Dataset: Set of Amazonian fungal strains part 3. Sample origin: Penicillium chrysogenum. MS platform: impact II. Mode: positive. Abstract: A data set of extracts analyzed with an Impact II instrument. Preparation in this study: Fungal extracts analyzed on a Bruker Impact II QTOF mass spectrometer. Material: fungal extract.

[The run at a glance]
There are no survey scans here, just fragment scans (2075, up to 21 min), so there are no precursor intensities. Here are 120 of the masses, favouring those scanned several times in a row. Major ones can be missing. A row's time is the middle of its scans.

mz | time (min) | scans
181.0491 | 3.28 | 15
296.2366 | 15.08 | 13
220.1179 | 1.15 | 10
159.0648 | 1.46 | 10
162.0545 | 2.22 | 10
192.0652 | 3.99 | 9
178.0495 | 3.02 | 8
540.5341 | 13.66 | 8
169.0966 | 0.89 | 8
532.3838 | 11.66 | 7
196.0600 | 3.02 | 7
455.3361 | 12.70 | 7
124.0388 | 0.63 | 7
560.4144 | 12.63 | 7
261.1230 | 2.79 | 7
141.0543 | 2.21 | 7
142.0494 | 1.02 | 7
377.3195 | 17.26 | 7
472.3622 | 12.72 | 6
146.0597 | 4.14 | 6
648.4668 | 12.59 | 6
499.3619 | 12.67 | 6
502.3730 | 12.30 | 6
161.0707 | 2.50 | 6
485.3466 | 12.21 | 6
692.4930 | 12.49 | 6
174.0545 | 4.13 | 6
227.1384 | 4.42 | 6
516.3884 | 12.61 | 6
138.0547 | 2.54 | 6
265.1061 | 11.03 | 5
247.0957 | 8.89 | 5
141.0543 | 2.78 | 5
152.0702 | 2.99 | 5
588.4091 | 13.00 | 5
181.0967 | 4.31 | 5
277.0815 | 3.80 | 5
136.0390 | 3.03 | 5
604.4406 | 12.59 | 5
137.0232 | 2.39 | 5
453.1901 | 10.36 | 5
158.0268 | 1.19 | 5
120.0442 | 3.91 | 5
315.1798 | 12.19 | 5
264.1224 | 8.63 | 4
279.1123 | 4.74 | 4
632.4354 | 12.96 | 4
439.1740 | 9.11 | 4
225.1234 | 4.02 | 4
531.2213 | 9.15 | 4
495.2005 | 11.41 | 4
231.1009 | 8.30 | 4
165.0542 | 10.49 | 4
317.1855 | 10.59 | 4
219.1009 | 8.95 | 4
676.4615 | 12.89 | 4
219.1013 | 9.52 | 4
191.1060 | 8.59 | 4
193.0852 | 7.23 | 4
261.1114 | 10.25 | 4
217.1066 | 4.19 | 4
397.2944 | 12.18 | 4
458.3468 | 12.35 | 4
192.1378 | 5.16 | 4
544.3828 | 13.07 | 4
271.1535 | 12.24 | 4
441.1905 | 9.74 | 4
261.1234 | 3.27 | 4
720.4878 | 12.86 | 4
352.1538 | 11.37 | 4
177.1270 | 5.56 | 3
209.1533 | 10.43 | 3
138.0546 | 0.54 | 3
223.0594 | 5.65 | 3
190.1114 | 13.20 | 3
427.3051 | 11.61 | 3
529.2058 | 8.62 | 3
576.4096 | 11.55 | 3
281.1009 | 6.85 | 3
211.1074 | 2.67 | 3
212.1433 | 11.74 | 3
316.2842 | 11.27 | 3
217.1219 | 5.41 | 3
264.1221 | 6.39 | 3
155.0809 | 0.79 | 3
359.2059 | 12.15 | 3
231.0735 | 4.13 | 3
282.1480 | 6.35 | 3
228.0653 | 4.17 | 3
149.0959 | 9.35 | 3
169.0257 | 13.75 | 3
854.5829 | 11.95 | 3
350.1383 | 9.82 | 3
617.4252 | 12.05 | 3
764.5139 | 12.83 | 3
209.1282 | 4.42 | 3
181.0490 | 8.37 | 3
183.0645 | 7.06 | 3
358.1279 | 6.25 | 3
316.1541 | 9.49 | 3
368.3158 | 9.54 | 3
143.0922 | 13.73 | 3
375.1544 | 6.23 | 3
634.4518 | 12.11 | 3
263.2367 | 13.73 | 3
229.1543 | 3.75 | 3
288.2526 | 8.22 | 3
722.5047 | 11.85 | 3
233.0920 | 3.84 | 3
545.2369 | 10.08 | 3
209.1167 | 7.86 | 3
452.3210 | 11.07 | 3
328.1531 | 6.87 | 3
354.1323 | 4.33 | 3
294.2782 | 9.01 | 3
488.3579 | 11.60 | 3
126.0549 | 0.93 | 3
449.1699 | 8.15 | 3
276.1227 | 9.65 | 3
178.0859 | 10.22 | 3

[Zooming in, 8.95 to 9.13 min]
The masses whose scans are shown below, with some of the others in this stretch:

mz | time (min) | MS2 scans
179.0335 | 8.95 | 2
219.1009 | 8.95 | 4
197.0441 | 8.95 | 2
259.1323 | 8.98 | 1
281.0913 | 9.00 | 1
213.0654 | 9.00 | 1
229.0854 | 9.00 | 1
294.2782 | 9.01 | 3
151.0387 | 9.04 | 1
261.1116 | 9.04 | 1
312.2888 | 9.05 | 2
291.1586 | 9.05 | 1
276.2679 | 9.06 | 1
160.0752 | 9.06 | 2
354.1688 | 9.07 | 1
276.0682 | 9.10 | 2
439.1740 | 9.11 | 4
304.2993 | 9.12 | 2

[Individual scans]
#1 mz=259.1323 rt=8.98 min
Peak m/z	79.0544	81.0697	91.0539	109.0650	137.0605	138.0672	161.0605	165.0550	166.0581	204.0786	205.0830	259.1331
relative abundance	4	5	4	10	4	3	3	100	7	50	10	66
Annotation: Composition C16H19O3+; not identified further. Likely class: Benzopyrans.
Peak formulas, by exact mass: m/z 79.0544 C6H7+; m/z 81.0697 C6H9+; m/z 91.0539 C7H7+; m/z 109.0650 C7H9O+; m/z 165.0550 C9H9O3+; m/z 204.0786 C12H12O3+•; m/z 259.1331 precursor

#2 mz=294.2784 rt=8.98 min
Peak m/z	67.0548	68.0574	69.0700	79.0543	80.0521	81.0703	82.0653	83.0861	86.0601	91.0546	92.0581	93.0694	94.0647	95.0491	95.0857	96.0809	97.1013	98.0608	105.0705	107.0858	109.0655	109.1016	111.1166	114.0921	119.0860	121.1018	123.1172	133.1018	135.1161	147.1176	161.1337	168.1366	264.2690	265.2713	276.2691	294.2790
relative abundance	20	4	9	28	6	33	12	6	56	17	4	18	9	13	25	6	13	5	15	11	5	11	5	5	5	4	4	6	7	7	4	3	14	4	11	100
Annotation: Composition C19H36NO+; not identified further.
Peak formulas, by exact mass: m/z 67.0548 C5H7+; m/z 69.0700 C5H9+; m/z 79.0543 C6H7+; m/z 81.0703 C6H9+; m/z 82.0653 C5H8N+; m/z 83.0861 C6H11+; m/z 86.0601 C4H8NO+; m/z 91.0546 C7H7+; m/z 93.0694 C7H9+; m/z 94.0647 C6H8N+; m/z 95.0491 C6H7O+; m/z 95.0857 C7H11+; m/z 96.0809 C6H10N+; m/z 97.1013 C7H13+; m/z 98.0608 C5H8NO+; m/z 105.0705 C8H9+; m/z 107.0858 C8H11+; m/z 109.0655 C7H9O+; m/z 109.1016 C8H13+; m/z 111.1166 C8H15+; m/z 114.0921 C6H12NO+; m/z 119.0860 C9H11+; m/z 121.1018 C9H13+; m/z 123.1172 C9H15+; m/z 133.1018 C10H13+; m/z 135.1161 C10H15+; m/z 147.1176 C11H15+; m/z 264.2690 C18H34N+; m/z 276.2691 C19H34N+; m/z 294.2790 precursor

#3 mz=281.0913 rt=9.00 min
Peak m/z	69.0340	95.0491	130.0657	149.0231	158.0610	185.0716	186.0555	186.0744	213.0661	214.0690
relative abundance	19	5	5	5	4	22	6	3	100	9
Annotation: Ion formula probably C16H13N2O3+.
Possible structures for C16H12N2O3 [M+H]+ (probability): 15% 4,5-Dimethoxycanthin-6-one, COc1c(OC)c2nccc3c4ccccc4n(c1=O)c23; 85% something else
Peak formulas, by exact mass: m/z 69.0340 C4H5O+; m/z 95.0491 C6H7O+; m/z 130.0657 C9H8N+; m/z 149.0231 C8H5O3+; m/z 158.0610 C10H8NO+; m/z 185.0716 C11H9N2O+; m/z 186.0555 C11H8NO2+; m/z 213.0661 C12H9N2O2+

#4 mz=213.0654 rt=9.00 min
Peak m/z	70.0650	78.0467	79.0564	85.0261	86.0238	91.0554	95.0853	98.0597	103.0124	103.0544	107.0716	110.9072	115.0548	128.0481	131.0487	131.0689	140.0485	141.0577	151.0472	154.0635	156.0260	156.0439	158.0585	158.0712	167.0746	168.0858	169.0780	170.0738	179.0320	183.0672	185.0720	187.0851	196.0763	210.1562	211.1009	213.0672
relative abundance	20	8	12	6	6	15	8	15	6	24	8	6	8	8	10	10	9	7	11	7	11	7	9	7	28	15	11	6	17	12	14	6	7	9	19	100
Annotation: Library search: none. No formula scored well. Losses from the precursor: CO to 185.0720. By mass alone: 115.0548 C9H7+, 103.0544 C8H7+, 95.0853 C7H11+, 86.0238 C3H4NO2+, 70.0650 C4H8N+.

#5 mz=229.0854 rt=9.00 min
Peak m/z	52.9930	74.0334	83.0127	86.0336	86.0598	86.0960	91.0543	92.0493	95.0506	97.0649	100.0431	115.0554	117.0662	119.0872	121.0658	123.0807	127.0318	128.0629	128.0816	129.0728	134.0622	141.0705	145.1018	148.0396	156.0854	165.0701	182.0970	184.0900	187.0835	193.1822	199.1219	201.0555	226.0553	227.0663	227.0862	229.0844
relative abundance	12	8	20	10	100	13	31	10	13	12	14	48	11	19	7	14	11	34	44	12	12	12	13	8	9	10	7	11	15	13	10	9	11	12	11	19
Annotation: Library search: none. No formula scored well. Losses from the precursor: CH2O2 + H2O to 165.0701, C5H7NO3 to 100.0431. By mass alone: 145.1018 C11H13+, 141.0705 C11H9+, 128.0816 C5H10N3O+, 121.0658 C8H9O+, 92.0493 C6H6N+, 91.0543 C7H7+, 86.0960 C5H12N+, 86.0598 C4H8NO+, 83.0127 C4H3O2+.

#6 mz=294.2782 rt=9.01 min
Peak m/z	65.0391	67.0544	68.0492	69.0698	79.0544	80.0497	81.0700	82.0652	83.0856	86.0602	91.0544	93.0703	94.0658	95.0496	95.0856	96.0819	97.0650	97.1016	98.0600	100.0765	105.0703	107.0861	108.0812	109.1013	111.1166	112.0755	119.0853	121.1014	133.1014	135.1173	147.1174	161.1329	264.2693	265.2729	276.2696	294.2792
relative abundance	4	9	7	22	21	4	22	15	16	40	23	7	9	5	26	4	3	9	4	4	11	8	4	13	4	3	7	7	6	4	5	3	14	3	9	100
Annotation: Composition C19H36NO+; not identified further.
Peak formulas, by exact mass: m/z 65.0391 C5H5+; m/z 67.0544 C5H7+; m/z 68.0492 C4H6N+; m/z 69.0698 C5H9+; m/z 79.0544 C6H7+; m/z 80.0497 C5H6N+; m/z 81.0700 C6H9+; m/z 82.0652 C5H8N+; m/z 83.0856 C6H11+; m/z 86.0602 C4H8NO+; m/z 91.0544 C7H7+; m/z 93.0703 C7H9+; m/z 94.0658 C6H8N+; m/z 95.0496 C6H7O+; m/z 95.0856 C7H11+; m/z 96.0819 C6H10N+; m/z 97.0650 C6H9O+; m/z 97.1016 C7H13+; m/z 98.0600 C5H8NO+; m/z 100.0765 C5H10NO+; m/z 105.0703 C8H9+; m/z 107.0861 C8H11+; m/z 108.0812 C7H10N+; m/z 109.1013 C8H13+; m/z 111.1166 C8H15+; m/z 112.0755 C6H10NO+; m/z 119.0853 C9H11+; m/z 121.1014 C9H13+; m/z 133.1014 C10H13+; m/z 135.1173 C10H15+; m/z 147.1174 C11H15+; m/z 161.1329 C12H17+; m/z 264.2693 C18H34N+; m/z 276.2696 C19H34N+; m/z 294.2792 precursor

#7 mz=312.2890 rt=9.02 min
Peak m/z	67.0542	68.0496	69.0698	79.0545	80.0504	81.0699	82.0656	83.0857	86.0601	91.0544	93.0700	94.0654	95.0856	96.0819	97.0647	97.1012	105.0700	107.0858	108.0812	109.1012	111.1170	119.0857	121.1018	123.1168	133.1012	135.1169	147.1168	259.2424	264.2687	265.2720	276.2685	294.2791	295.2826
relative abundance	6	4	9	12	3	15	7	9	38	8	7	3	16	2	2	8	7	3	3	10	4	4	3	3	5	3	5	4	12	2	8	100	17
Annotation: Tentatively the lipid SPB 19:2;O2 (C19H37NO2, [M+H]+).
Peak formulas, by exact mass: m/z 67.0542 C5H7+; m/z 69.0698 C5H9+; m/z 79.0545 C6H7+; m/z 81.0699 C6H9+; m/z 82.0656 C5H8N+; m/z 83.0857 C6H11+; m/z 86.0601 C4H8NO+; m/z 91.0544 C7H7+; m/z 93.0700 C7H9+; m/z 95.0856 C7H11+; m/z 97.1012 C7H13+; m/z 105.0700 C8H9+; m/z 109.1012 C8H13+; m/z 111.1170 C8H15+; m/z 133.1012 C10H13+; m/z 147.1168 C11H15+; m/z 264.2687 C18H34N+; m/z 276.2685 C19H34N+; m/z 294.2791 C19H36NO+

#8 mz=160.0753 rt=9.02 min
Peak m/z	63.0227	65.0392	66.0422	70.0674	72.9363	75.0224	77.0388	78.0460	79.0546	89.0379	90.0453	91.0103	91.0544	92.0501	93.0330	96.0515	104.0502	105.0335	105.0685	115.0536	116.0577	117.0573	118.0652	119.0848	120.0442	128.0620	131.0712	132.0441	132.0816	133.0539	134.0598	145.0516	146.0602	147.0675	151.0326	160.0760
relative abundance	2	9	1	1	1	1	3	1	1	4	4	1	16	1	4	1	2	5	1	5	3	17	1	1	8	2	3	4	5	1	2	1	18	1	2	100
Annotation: Composition C10H10NO+; not identified further.
Peak formulas, by exact mass: m/z 63.0227 C5H3+; m/z 65.0392 C5H5+; m/z 77.0388 C6H5+; m/z 79.0546 C6H7+; m/z 89.0379 C7H5+; m/z 91.0544 C7H7+; m/z 93.0330 C6H5O+; m/z 104.0502 C7H6N+; m/z 105.0335 C7H5O+; m/z 115.0536 C9H7+; m/z 117.0573 C8H7N+•; m/z 118.0652 C8H8N+; m/z 120.0442 C7H6NO+; m/z 132.0441 C8H6NO+; m/z 132.0816 C9H10N+; m/z 134.0598 C8H8NO+; m/z 146.0602 C9H8NO+; m/z 160.0760 precursor

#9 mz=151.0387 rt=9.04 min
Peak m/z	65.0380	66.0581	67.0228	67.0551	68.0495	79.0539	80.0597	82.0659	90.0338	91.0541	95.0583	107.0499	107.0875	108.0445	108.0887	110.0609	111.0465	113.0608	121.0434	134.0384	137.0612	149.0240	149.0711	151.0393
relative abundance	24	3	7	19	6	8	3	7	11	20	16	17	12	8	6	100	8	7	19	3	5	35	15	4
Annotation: Ion formula probably C8H7O3+. Much of the strong signal is not assigned to this ion.

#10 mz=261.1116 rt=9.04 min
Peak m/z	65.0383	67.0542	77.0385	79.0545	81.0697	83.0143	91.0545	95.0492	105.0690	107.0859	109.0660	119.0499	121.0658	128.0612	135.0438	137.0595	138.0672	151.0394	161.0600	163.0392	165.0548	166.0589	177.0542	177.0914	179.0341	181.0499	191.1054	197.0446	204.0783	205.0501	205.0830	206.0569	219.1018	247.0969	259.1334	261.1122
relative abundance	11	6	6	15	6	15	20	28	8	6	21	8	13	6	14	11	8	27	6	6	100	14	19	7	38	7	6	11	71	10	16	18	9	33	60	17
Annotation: Ion C15H17O4+, likely [M+H]+ of C15H16O4; structure open.
Peak formulas, by exact mass: m/z 65.0383 C5H5+; m/z 67.0542 C5H7+; m/z 77.0385 C6H5+; m/z 79.0545 C6H7+; m/z 81.0697 C6H9+; m/z 91.0545 C7H7+; m/z 95.0492 C6H7O+; m/z 105.0690 C8H9+; m/z 107.0859 C8H11+; m/z 119.0499 C8H7O+; m/z 121.0658 C8H9O+; m/z 135.0438 C8H7O2+; m/z 137.0595 C8H9O2+; m/z 151.0394 C8H7O3+; m/z 161.0600 C10H9O2+; m/z 163.0392 C9H7O3+; m/z 165.0548 C9H9O3+; m/z 177.0542 C10H9O3+; m/z 177.0914 C11H13O2+; m/z 179.0341 C9H7O4+; m/z 181.0499 C9H9O4+; m/z 204.0783 C12H12O3+•; m/z 205.0501 C11H9O4+; m/z 206.0569 C11H10O4+•; m/z 219.1018 C13H15O3+; m/z 247.0969 C14H15O4+; m/z 261.1122 precursor

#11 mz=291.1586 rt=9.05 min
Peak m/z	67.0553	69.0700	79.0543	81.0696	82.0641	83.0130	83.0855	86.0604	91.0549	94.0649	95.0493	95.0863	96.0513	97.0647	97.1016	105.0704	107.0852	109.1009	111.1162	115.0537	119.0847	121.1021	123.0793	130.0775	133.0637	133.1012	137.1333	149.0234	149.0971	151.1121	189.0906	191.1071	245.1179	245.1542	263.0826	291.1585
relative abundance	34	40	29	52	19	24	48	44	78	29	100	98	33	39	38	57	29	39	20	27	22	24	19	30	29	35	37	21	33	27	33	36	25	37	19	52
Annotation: Composition C17H23O4+; not identified further.
Peak formulas, by exact mass: m/z 69.0700 C5H9+; m/z 79.0543 C6H7+; m/z 81.0696 C6H9+; m/z 83.0130 C4H3O2+; m/z 83.0855 C6H11+; m/z 91.0549 C7H7+; m/z 95.0493 C6H7O+; m/z 95.0863 C7H11+; m/z 97.0647 C6H9O+; m/z 97.1016 C7H13+; m/z 105.0704 C8H9+; m/z 107.0852 C8H11+; m/z 109.1009 C8H13+; m/z 111.1162 C8H15+; m/z 115.0537 C9H7+; m/z 119.0847 C9H11+; m/z 121.1021 C9H13+; m/z 130.0775 C10H10+•; m/z 133.1012 C10H13+; m/z 137.1333 C10H17+; m/z 149.0234 C8H5O3+; m/z 149.0971 C10H13O+; m/z 151.1121 C10H15O+; m/z 189.0906 C12H13O2+; m/z 191.1071 C12H15O2+; m/z 245.1179 C15H17O3+; m/z 245.1542 C16H21O2+; m/z 291.1585 precursor

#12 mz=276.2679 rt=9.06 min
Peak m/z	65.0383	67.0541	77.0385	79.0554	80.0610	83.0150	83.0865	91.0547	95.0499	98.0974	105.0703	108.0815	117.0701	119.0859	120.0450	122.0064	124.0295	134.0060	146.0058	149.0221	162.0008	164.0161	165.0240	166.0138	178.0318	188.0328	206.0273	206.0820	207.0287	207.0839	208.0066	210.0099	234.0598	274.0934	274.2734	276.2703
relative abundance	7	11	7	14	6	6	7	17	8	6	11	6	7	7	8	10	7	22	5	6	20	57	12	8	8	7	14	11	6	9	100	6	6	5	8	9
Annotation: Composition C19H34N+; not identified further. Another ion of the same compound would help confirm this. Much of the strong signal is not assigned to this ion.

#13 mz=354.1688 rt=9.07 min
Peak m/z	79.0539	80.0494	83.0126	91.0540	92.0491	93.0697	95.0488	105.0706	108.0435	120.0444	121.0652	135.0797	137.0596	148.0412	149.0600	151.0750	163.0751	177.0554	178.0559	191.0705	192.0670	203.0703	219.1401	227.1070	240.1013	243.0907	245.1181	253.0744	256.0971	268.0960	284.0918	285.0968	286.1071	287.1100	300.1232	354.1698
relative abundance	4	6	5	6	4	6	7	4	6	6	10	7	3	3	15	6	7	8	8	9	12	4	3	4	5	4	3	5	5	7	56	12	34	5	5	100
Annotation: Ion formula probably C21H24NO4+.
Peak formulas, by exact mass: m/z 79.0539 C6H7+; m/z 80.0494 C5H6N+; m/z 83.0126 C4H3O2+; m/z 91.0540 C7H7+; m/z 92.0491 C6H6N+; m/z 93.0697 C7H9+; m/z 95.0488 C6H7O+; m/z 105.0706 C8H9+; m/z 108.0435 C6H6NO+; m/z 120.0444 C7H6NO+; m/z 121.0652 C8H9O+; m/z 135.0797 C9H11O+; m/z 137.0596 C8H9O2+; m/z 149.0600 C9H9O2+; m/z 151.0750 C9H11O2+; m/z 163.0751 C10H11O2+; m/z 177.0554 C10H9O3+; m/z 191.0705 C11H11O3+; m/z 203.0703 C12H11O3+; m/z 227.1070 C15H15O2+; m/z 240.1013 C15H14NO2+; m/z 245.1181 C15H17O3+; m/z 256.0971 C15H14NO3+; m/z 268.0960 C16H14NO3+; m/z 284.0918 C16H14NO4+; m/z 286.1071 C16H16NO4+; m/z 300.1232 C17H18NO4+; m/z 354.1698 precursor

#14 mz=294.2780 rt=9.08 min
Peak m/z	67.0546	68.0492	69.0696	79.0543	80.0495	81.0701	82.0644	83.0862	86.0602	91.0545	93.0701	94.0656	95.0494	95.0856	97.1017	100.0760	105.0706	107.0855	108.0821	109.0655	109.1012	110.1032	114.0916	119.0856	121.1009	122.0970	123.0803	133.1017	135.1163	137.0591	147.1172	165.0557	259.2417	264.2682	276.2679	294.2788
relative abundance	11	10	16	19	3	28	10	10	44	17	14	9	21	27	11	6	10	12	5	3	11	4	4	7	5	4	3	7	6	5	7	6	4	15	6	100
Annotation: Elutes with scan 7, and together they fit one molecule, C19H37NO2, as [M+H]+ there and [M+H-H2O]+ here. So this ion is probably C19H36NO+.
Peak formulas, by exact mass: m/z 67.0546 C5H7+; m/z 68.0492 C4H6N+; m/z 69.0696 C5H9+; m/z 79.0543 C6H7+; m/z 80.0495 C5H6N+; m/z 81.0701 C6H9+; m/z 82.0644 C5H8N+; m/z 83.0862 C6H11+; m/z 86.0602 C4H8NO+; m/z 91.0545 C7H7+; m/z 93.0701 C7H9+; m/z 94.0656 C6H8N+; m/z 95.0494 C6H7O+; m/z 95.0856 C7H11+; m/z 97.1017 C7H13+; m/z 100.0760 C5H10NO+; m/z 105.0706 C8H9+; m/z 107.0855 C8H11+; m/z 109.0655 C7H9O+; m/z 109.1012 C8H13+; m/z 114.0916 C6H12NO+; m/z 119.0856 C9H11+; m/z 121.1009 C9H13+; m/z 122.0970 C8H12N+; m/z 123.0803 C8H11O+; m/z 133.1017 C10H13+; m/z 135.1163 C10H15+; m/z 147.1172 C11H15+; m/z 259.2417 C19H31+; m/z 264.2682 C18H34N+; m/z 276.2679 C19H34N+; m/z 294.2788 precursor

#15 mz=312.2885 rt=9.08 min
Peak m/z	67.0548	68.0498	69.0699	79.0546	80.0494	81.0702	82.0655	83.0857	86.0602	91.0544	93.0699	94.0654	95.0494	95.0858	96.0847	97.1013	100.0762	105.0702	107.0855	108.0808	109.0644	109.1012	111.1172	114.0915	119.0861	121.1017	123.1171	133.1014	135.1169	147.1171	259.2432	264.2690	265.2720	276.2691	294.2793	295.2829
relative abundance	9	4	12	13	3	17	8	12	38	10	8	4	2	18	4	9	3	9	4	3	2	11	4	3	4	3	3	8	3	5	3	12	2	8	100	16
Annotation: Tentatively the lipid SPB 19:2;O2 (C19H37NO2, [M+H]+).
Peak formulas, by exact mass: m/z 67.0548 C5H7+; m/z 69.0699 C5H9+; m/z 79.0546 C6H7+; m/z 81.0702 C6H9+; m/z 82.0655 C5H8N+; m/z 83.0857 C6H11+; m/z 86.0602 C4H8NO+; m/z 91.0544 C7H7+; m/z 93.0699 C7H9+; m/z 94.0654 C6H8N+; m/z 95.0858 C7H11+; m/z 97.1013 C7H13+; m/z 105.0702 C8H9+; m/z 107.0855 C8H11+; m/z 109.1012 C8H13+; m/z 133.1014 C10H13+; m/z 147.1171 C11H15+; m/z 264.2690 C18H34N+; m/z 276.2691 C19H34N+; m/z 294.2793 C19H36NO+

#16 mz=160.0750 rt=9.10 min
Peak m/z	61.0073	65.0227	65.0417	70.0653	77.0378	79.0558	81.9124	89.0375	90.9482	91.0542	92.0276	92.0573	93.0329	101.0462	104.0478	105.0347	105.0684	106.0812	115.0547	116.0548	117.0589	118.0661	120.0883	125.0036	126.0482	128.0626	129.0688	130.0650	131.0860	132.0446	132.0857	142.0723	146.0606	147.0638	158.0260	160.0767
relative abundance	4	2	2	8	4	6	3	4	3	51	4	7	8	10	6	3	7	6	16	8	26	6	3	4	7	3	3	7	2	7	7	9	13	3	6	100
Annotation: Ion C10H10NO+, likely [M+H]+ of C10H9NO; structure open.

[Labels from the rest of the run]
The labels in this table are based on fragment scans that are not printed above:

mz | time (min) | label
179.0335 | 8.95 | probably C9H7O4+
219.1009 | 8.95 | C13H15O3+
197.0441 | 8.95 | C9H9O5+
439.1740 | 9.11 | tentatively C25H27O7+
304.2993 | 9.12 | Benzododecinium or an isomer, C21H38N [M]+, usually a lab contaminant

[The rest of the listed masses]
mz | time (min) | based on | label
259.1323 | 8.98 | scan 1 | C16H19O3+
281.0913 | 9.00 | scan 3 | tentatively C16H13N2O3+
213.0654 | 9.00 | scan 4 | unlabelled
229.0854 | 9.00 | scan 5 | unlabelled
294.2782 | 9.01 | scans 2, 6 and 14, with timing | probably [M+H-H2O]+ of the molecule that gives 312.2888 (tentatively SPB 19:2;O2)
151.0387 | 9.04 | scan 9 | tentatively C8H7O3+ (the spectrum may be mixed)
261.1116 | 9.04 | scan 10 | probably C15H16O4 [M+H]+
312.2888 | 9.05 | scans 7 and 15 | tentatively SPB 19:2;O2, C19H37NO2 [M+H]+
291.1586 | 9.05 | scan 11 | C17H23O4+
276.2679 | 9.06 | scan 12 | probably C19H34N+ (the spectrum may be mixed)
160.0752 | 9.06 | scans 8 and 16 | probably C10H9NO [M+H]+
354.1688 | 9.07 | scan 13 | tentatively C21H24NO4+
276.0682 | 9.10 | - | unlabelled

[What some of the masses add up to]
- At 9.05 min, 2 masses probably come from one molecule, tentatively SPB 19:2;O2 (C19H37NO2): 312.2888 [M+H]+ and 294.2782 [M+H-H2O]+.